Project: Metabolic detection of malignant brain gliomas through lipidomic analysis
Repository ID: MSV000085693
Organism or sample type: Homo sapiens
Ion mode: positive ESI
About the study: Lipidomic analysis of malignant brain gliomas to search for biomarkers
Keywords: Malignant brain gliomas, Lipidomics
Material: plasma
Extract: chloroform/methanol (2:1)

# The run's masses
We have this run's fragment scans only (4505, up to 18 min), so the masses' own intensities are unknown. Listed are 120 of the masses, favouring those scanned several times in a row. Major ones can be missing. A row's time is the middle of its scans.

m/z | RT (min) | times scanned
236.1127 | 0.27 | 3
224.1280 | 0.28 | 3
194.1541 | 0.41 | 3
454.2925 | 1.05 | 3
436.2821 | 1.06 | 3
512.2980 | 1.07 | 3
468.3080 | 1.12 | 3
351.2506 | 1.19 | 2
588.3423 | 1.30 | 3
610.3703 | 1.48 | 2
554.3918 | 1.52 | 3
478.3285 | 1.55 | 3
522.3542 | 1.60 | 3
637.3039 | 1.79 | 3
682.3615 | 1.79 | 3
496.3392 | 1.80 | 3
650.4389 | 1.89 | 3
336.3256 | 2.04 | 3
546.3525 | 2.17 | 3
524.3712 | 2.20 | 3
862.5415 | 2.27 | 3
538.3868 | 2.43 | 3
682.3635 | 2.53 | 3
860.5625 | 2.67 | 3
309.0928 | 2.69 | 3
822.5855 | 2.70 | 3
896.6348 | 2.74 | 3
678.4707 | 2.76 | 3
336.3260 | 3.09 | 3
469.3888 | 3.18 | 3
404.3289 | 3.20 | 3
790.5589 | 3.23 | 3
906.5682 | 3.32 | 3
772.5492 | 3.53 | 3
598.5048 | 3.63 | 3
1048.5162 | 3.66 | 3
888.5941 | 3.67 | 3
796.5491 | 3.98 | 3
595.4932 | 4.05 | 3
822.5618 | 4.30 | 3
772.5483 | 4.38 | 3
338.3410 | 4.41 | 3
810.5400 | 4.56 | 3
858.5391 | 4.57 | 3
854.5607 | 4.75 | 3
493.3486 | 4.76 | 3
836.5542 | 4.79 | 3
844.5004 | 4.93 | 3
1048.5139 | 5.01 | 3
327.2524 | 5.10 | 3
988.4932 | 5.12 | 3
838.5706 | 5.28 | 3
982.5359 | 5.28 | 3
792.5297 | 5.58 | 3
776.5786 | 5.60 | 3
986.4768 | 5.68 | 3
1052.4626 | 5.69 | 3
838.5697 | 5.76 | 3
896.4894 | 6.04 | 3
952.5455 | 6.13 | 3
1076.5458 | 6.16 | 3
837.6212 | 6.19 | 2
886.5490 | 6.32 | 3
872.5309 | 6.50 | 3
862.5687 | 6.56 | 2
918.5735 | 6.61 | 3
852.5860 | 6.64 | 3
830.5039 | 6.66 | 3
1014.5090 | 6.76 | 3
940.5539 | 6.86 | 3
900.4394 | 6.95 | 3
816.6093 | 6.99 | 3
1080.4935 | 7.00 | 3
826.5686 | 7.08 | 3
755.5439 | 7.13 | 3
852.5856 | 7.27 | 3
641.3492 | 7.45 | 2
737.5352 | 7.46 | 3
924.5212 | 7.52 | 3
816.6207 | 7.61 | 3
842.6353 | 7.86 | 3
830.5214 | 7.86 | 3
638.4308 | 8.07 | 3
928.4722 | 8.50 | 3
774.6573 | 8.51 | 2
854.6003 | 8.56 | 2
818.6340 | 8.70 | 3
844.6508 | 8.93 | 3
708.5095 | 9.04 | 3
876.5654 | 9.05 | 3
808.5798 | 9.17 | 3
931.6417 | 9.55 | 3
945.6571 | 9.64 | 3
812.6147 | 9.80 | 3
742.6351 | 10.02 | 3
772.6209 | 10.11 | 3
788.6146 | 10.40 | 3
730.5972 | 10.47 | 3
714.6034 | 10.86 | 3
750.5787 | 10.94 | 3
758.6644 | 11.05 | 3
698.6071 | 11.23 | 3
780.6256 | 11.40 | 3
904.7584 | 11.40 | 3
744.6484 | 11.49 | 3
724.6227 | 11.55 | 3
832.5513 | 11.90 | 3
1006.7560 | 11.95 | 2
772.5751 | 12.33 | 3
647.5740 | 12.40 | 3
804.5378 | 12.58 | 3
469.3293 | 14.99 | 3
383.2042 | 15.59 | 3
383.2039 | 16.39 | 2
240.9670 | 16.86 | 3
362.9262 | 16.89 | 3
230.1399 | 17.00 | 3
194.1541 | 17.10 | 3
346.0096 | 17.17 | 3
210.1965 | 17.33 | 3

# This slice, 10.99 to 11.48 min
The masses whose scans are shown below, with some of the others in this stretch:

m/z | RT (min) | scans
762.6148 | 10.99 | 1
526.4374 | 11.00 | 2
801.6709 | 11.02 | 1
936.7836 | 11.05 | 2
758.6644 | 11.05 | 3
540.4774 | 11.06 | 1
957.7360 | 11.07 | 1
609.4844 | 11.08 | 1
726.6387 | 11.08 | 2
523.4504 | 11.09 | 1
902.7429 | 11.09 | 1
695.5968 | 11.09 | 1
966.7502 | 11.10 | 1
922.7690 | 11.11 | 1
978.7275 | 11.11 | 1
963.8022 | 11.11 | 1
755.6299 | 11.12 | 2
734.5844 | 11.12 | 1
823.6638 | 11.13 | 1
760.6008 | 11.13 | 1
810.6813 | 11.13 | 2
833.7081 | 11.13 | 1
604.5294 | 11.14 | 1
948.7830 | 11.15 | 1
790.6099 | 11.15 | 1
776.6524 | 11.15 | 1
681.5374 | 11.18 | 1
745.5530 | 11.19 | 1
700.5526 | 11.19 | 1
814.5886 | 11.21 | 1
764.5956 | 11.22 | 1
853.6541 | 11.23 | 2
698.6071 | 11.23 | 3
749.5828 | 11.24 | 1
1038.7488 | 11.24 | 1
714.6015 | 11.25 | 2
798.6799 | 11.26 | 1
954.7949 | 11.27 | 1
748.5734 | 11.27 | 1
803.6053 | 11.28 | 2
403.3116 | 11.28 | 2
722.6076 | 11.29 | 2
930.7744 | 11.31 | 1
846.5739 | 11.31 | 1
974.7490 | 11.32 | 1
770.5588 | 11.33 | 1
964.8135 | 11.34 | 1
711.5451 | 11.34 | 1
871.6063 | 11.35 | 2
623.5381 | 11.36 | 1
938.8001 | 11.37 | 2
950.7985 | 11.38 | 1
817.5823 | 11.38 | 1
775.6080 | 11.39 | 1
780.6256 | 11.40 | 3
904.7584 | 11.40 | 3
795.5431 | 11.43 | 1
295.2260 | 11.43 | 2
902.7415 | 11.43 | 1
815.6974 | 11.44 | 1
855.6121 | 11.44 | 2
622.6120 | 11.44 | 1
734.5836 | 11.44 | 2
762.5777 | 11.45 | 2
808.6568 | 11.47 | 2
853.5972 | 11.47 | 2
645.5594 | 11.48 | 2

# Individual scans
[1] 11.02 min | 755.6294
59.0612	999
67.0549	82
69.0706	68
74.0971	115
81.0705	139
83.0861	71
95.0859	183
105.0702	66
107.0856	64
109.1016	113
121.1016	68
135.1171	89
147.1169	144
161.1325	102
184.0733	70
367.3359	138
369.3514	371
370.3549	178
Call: Tentative composition C47H83N2O5+. Another ion of the same compound would help confirm this. Estimated probability 0.71.
Peak assignments: 369.3514: C27H45+ | 367.3359: C27H43+ | 161.1325: C12H17+ | 147.1169: C11H15+ | 135.1171: C10H15+ | 121.1016: C9H13+ | 109.1016: C8H13+ | 107.0856: C8H11+ | 105.0702: C8H9+ | 95.0859: C7H11+ | 83.0861: C6H11+ | 81.0705: C6H9+ | 74.0971: C4H12N+ | 69.0706: C5H9+ | 67.0549: C5H7+ | 59.0612: C2H7N2+

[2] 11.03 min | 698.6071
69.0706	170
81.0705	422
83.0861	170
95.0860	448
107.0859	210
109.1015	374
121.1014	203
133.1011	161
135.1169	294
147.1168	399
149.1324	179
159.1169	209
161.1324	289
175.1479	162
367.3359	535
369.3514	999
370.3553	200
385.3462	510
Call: Likely the lipid CE 18:2;O2 (C45H76O4, [M+NH4]+). Estimated probability 0.80.
Peak assignments: 385.3462: C27H45O+ | 369.3514: C27H45+ | 367.3359: C27H43+ | 175.1479: C13H19+ | 161.1324: C12H17+ | 159.1169: C12H15+ | 149.1324: C11H17+ | 147.1168: C11H15+ | 135.1169: C10H15+ | 133.1011: C10H13+ | 121.1014: C9H13+ | 109.1015: C8H13+ | 107.0859: C8H11+ | 95.0860: C7H11+ | 83.0861: C6H11+ | 81.0705: C6H9+ | 69.0706: C5H9+

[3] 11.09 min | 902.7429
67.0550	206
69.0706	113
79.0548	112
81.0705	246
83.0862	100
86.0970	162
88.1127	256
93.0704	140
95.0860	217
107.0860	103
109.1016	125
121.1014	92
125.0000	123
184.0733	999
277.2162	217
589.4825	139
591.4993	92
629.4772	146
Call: Small ions: 121.1014 C9H13+, 109.1016 C8H13+, 107.0860 C8H11+, 95.0860 C7H11+, 93.0704 C7H9+, 88.1127 C5H14N+, 86.0970 C5H12N+, 83.0862 C6H11+, 81.0705 C6H9+, 79.0548 C6H7+, 69.0706 C5H9+, 67.0550 C5H7+.

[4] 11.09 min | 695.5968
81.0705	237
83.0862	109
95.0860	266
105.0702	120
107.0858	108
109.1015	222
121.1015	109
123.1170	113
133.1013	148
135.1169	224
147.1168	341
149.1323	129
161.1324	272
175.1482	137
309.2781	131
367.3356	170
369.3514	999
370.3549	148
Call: Tentative composition C46H79O4+. Estimated probability 0.86. Class: Steroids and steroid derivatives.
Peak assignments: 369.3514: C27H45+ | 367.3356: C27H43+ | 309.2781: C20H37O2+ | 175.1482: C13H19+ | 161.1324: C12H17+ | 149.1323: C11H17+ | 147.1168: C11H15+ | 135.1169: C10H15+ | 133.1013: C10H13+ | 123.1170: C9H15+ | 121.1015: C9H13+ | 109.1015: C8H13+ | 107.0858: C8H11+ | 105.0702: C8H9+ | 95.0860: C7H11+ | 83.0862: C6H11+ | 81.0705: C6H9+

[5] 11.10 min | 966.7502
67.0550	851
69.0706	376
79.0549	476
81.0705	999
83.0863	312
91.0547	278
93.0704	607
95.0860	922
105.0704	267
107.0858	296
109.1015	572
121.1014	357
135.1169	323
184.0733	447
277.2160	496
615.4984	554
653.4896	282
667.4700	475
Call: Small ions: 135.1169 C10H15+, 121.1014 C9H13+, 109.1015 C8H13+, 107.0858 C8H11+, 105.0704 C8H9+, 95.0860 C7H11+, 93.0704 C7H9+, 91.0547 C7H7+, 83.0863 C6H11+, 81.0705 C6H9+, 79.0549 C6H7+, 69.0706 C5H9+, 67.0550 C5H7+.

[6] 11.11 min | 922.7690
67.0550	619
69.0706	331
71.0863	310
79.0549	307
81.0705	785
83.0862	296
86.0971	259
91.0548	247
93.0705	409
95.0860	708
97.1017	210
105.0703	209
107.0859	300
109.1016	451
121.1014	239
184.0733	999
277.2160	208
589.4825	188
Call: Small ions: 121.1014 C9H13+, 109.1016 C8H13+, 107.0859 C8H11+, 105.0703 C8H9+, 97.1017 C7H13+, 95.0860 C7H11+, 93.0705 C7H9+, 91.0548 C7H7+, 86.0971 C5H12N+, 83.0862 C6H11+, 81.0705 C6H9+, 79.0549 C6H7+, 71.0863 C5H11+, 69.0706 C5H9+, 67.0550 C5H7+.

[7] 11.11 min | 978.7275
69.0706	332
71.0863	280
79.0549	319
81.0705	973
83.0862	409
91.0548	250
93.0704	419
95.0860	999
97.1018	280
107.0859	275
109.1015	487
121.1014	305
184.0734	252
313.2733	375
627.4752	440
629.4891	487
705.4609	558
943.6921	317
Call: Precursor loses H2O + NH3 to 943.6921. Small ions: 121.1014 C9H13+, 109.1015 C8H13+, 107.0859 C8H11+, 97.1018 C7H13+, 95.0860 C7H11+, 93.0704 C7H9+, 91.0548 C7H7+, 83.0862 C6H11+, 81.0705 C6H9+, 79.0549 C6H7+, 71.0863 C5H11+, 69.0706 C5H9+.

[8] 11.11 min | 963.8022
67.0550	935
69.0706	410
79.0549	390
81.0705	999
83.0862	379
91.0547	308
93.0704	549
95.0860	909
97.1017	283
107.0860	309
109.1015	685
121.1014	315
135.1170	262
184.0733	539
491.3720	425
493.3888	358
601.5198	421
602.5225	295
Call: Small ions: 135.1170 C10H15+, 121.1014 C9H13+, 109.1015 C8H13+, 107.0860 C8H11+, 97.1017 C7H13+, 95.0860 C7H11+, 93.0704 C7H9+, 91.0547 C7H7+, 83.0862 C6H11+, 81.0705 C6H9+, 79.0549 C6H7+, 69.0706 C5H9+, 67.0550 C5H7+.

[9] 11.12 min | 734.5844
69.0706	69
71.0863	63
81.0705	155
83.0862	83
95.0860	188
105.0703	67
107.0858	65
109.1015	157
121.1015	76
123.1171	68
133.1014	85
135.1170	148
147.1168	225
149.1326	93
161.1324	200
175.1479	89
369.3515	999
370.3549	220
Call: Formula candidates: C51H76NO2+ 0.23. Small ions: 161.1324 C12H17+, 149.1326 C11H17+, 147.1168 C11H15+, 135.1170 C10H15+, 133.1014 C10H13+, 123.1171 C9H15+, 121.1015 C9H13+, 109.1015 C8H13+, 107.0858 C8H11+, 105.0703 C8H9+, 95.0860 C7H11+, 83.0862 C6H11+, 81.0705 C6H9+, 71.0863 C5H11+, 69.0706 C5H9+.

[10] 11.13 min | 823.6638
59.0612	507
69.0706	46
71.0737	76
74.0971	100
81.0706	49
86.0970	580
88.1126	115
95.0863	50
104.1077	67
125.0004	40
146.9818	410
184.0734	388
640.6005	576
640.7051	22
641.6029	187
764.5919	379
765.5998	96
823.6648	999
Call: Tentative composition C46H93N2NaO6P+. Estimated probability 0.66.
Peak assignments: 823.6648: C46H93N2NaO6P+ precursor | 764.5919: C43H84NNaO6P+ loss of C3H9N | 146.9818: C2H5NaO4P+ | 104.1077: C5H14NO+ | 95.0863: C7H11+ | 88.1126: C5H14N+ | 86.0970: C5H12N+ | 81.0706: C6H9+ | 74.0971: C4H12N+ | 69.0706: C5H9+ | 59.0612: C2H7N2+

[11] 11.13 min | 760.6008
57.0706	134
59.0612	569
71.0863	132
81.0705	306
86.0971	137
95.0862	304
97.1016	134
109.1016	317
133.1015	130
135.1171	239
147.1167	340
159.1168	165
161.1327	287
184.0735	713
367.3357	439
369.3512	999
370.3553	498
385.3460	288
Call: Small ions: 161.1327 C12H17+, 159.1168 C12H15+, 147.1167 C11H15+, 135.1171 C10H15+, 133.1015 C10H13+, 109.1016 C8H13+, 97.1016 C7H13+, 95.0862 C7H11+, 86.0971 C5H12N+, 81.0705 C6H9+, 71.0863 C5H11+, 59.0612 C2H7N2+, 57.0706 C4H9+.

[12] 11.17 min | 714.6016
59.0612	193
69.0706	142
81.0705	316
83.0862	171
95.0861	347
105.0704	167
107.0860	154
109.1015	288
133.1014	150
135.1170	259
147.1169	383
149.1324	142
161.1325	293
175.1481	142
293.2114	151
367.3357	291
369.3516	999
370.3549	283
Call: Tentative composition C45H80NO5+. A better scan would help confirm this. Estimated probability 0.77.
Peak assignments: 369.3516: C27H45+ | 367.3357: C27H43+ | 293.2114: C18H29O3+ | 175.1481: C13H19+ | 161.1325: C12H17+ | 149.1324: C11H17+ | 147.1169: C11H15+ | 135.1170: C10H15+ | 133.1014: C10H13+ | 109.1015: C8H13+ | 107.0860: C8H11+ | 105.0704: C8H9+ | 95.0861: C7H11+ | 83.0862: C6H11+ | 81.0705: C6H9+ | 69.0706: C5H9+

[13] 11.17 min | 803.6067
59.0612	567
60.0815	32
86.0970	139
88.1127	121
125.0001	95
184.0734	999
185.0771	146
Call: Small ions: 88.1127 C5H14N+, 86.0970 C5H12N+, 59.0612 C2H7N2+.

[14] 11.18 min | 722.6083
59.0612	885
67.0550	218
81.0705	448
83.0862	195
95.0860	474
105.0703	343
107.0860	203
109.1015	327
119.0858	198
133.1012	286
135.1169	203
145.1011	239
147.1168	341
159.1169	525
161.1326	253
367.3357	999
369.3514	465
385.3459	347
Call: Likely the lipid CE 20:4;O2 (C47H76O4, [M+NH4]+). Estimated probability 0.71.
Peak assignments: 385.3459: C27H45O+ | 369.3514: C27H45+ | 367.3357: C27H43+ | 161.1326: C12H17+ | 159.1169: C12H15+ | 147.1168: C11H15+ | 145.1011: C11H13+ | 135.1169: C10H15+ | 133.1012: C10H13+ | 119.0858: C9H11+ | 109.1015: C8H13+ | 107.0860: C8H11+ | 105.0703: C8H9+ | 95.0860: C7H11+ | 83.0862: C6H11+ | 81.0705: C6H9+ | 67.0550: C5H7+

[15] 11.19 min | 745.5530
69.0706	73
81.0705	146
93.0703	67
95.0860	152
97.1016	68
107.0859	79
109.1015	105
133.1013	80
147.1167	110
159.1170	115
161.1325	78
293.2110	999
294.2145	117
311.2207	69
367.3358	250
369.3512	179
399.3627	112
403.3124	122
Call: Small ions: 161.1325 C12H17+, 159.1170 C12H15+, 147.1167 C11H15+, 133.1013 C10H13+, 109.1015 C8H13+, 107.0859 C8H11+, 97.1016 C7H13+, 95.0860 C7H11+, 93.0703 C7H9+, 81.0705 C6H9+, 69.0706 C5H9+.

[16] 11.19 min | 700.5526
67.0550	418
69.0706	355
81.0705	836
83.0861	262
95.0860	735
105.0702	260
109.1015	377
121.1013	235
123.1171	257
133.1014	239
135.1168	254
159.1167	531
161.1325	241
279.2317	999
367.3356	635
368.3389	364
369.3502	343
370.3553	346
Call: Small ions: 161.1325 C12H17+, 159.1167 C12H15+, 135.1168 C10H15+, 133.1014 C10H13+, 123.1171 C9H15+, 121.1013 C9H13+, 109.1015 C8H13+, 105.0702 C8H9+, 95.0860 C7H11+, 83.0861 C6H11+, 81.0705 C6H9+, 69.0706 C5H9+, 67.0550 C5H7+.

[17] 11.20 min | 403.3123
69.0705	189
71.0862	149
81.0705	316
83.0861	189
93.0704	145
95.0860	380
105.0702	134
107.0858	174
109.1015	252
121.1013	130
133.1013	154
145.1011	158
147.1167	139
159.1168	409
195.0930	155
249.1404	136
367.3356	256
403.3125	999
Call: Formula candidates: C27H44Cl+ 0.10. Small ions: 159.1168 C12H15+, 147.1167 C11H15+, 145.1011 C11H13+, 133.1013 C10H13+, 121.1013 C9H13+, 109.1015 C8H13+, 107.0858 C8H11+, 105.0702 C8H9+, 95.0860 C7H11+, 93.0704 C7H9+, 83.0861 C6H11+, 81.0705 C6H9+, 71.0862 C5H11+, 69.0705 C5H9+.

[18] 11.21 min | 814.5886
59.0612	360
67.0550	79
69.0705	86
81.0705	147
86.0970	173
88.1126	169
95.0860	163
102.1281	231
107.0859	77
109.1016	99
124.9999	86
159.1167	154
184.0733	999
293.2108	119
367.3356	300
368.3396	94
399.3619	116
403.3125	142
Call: Small ions: 159.1167 C12H15+, 109.1016 C8H13+, 107.0859 C8H11+, 102.1281 C6H16N+, 95.0860 C7H11+, 88.1126 C5H14N+, 86.0970 C5H12N+, 81.0705 C6H9+, 69.0705 C5H9+, 67.0550 C5H7+, 59.0612 C2H7N2+.

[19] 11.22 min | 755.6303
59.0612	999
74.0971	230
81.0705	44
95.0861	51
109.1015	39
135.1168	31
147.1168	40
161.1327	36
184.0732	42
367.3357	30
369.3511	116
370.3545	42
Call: Small ions: 95.0861 C7H11+, 74.0971 C4H12N+, 59.0612 C2H7N2+.

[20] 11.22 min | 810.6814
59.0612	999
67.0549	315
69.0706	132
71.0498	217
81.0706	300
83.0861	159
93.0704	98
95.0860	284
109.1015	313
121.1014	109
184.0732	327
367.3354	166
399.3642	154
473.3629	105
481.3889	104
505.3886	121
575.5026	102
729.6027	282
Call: Small ions: 121.1014 C9H13+, 109.1015 C8H13+, 95.0860 C7H11+, 93.0704 C7H9+, 83.0861 C6H11+, 81.0706 C6H9+, 71.0498 C4H7O+, 69.0706 C5H9+, 67.0549 C5H7+, 59.0612 C2H7N2+.

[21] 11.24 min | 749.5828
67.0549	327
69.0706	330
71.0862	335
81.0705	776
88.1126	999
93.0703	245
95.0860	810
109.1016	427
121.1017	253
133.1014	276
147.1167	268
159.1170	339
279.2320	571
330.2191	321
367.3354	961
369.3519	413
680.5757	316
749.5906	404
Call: Small ions: 159.1170 C12H15+, 147.1167 C11H15+, 133.1014 C10H13+, 121.1017 C9H13+, 109.1016 C8H13+, 95.0860 C7H11+, 93.0703 C7H9+, 88.1126 C5H14N+, 81.0705 C6H9+, 71.0862 C5H11+, 69.0706 C5H9+, 67.0549 C5H7+.

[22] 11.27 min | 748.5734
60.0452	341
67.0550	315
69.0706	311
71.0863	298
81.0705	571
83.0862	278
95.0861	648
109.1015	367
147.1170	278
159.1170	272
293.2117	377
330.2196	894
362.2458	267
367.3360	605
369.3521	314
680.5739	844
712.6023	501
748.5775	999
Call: Precursor loses HCl to 712.6023. Small ions: 159.1170 C12H15+, 147.1170 C11H15+, 109.1015 C8H13+, 95.0861 C7H11+, 83.0862 C6H11+, 81.0705 C6H9+, 71.0863 C5H11+, 69.0706 C5H9+, 67.0550 C5H7+, 60.0452 C2H6NO+.

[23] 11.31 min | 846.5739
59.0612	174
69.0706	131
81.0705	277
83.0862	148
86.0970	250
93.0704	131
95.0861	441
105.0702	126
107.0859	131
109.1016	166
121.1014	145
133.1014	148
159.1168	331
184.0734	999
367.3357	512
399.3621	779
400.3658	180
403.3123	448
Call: Small ions: 159.1168 C12H15+, 133.1014 C10H13+, 121.1014 C9H13+, 109.1016 C8H13+, 107.0859 C8H11+, 105.0702 C8H9+, 95.0861 C7H11+, 93.0704 C7H9+, 86.0970 C5H12N+, 83.0862 C6H11+, 81.0705 C6H9+, 69.0706 C5H9+, 59.0612 C2H7N2+.

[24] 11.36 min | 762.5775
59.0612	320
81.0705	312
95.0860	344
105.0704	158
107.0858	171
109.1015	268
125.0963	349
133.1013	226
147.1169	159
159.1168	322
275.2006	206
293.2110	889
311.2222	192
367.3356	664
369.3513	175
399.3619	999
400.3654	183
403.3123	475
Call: Tentative composition C47H81KNO4+. Another ion of the same compound would help confirm this. Estimated probability 0.63.
Peak assignments: 399.3619: C28H47O+ | 369.3513: C27H45+ | 367.3356: C27H43+ | 311.2222: C18H31O4+ | 293.2110: C18H29O3+ | 275.2006: C18H27O2+ | 159.1168: C12H15+ | 147.1169: C11H15+ | 133.1013: C10H13+ | 125.0963: C8H13O+ | 109.1015: C8H13+ | 107.0858: C8H11+ | 105.0704: C8H9+ | 95.0860: C7H11+ | 81.0705: C6H9+

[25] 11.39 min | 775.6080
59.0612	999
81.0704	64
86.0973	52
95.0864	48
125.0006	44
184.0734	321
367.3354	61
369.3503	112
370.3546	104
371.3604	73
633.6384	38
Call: Small ions: 86.0973 C5H12N+, 81.0704 C6H9+, 59.0612 C2H7N2+.

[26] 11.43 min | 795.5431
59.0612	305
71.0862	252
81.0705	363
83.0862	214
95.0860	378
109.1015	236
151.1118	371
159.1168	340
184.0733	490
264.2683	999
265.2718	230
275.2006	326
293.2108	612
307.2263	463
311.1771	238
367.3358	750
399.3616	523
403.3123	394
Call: Small ions: 159.1168 C12H15+, 109.1015 C8H13+, 95.0860 C7H11+, 83.0862 C6H11+, 81.0705 C6H9+, 71.0862 C5H11+, 59.0612 C2H7N2+.

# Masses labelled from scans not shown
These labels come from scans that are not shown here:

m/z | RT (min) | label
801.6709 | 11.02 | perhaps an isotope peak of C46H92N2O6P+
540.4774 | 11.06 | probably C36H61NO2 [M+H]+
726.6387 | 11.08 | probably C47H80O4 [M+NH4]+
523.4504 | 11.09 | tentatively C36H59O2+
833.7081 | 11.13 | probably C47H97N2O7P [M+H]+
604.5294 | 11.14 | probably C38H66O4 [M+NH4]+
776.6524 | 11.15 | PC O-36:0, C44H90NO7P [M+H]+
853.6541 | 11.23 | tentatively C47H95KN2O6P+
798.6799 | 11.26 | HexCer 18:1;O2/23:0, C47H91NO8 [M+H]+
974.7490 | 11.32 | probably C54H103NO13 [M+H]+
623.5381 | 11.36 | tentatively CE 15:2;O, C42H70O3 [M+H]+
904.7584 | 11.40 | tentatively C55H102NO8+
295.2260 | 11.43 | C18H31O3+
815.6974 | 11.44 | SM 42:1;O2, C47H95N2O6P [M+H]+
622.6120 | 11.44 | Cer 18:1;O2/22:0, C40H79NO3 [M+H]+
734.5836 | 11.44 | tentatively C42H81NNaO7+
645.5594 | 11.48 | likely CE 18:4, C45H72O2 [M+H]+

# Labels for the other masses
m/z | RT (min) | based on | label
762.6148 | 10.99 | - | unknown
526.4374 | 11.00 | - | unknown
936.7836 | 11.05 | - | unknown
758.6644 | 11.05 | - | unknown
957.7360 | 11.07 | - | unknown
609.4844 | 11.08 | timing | probably [M+Na]+ of the molecule that gives 604.5294 (C38H66O4)
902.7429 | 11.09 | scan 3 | unknown
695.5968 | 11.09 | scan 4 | tentatively C46H79O4+
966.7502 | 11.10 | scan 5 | unknown
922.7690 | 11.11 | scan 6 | unknown
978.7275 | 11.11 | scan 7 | unknown
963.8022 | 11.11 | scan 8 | unknown
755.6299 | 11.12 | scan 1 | tentatively C47H83N2O5+
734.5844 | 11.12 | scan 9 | unknown
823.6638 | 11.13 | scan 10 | tentatively C46H93N2NaO6P+
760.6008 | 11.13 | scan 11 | unknown
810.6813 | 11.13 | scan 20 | unknown
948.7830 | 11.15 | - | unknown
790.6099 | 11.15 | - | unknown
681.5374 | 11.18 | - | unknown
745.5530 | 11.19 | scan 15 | unknown
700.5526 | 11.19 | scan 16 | unknown
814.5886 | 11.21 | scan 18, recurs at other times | unknown (perhaps background, or a peak's tail)
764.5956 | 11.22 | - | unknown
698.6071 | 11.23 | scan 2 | likely CE 18:2;O2, C45H76O4 [M+NH4]+
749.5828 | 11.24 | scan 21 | unknown
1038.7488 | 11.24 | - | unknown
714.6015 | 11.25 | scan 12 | tentatively C45H80NO5+
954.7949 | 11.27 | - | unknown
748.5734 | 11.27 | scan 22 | unknown
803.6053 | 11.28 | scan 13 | unknown
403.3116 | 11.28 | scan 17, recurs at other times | unknown (perhaps background, or a peak's tail)
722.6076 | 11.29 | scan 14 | likely CE 20:4;O2, C47H76O4 [M+NH4]+
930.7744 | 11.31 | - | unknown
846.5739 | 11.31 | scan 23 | unknown
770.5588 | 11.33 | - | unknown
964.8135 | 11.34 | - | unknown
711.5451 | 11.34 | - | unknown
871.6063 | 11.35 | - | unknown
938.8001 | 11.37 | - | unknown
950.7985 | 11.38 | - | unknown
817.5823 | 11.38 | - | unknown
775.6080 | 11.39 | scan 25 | unknown
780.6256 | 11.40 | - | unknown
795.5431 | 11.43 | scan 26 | unknown
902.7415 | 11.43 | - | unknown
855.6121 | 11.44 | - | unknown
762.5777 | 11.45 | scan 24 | tentatively C47H81KNO4+
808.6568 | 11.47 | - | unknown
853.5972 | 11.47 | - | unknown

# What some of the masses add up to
- At 11.14 min, 2 masses probably come from one molecule, C38H66O4: 604.5294 [M+NH4]+ and 609.4844 [M+Na]+.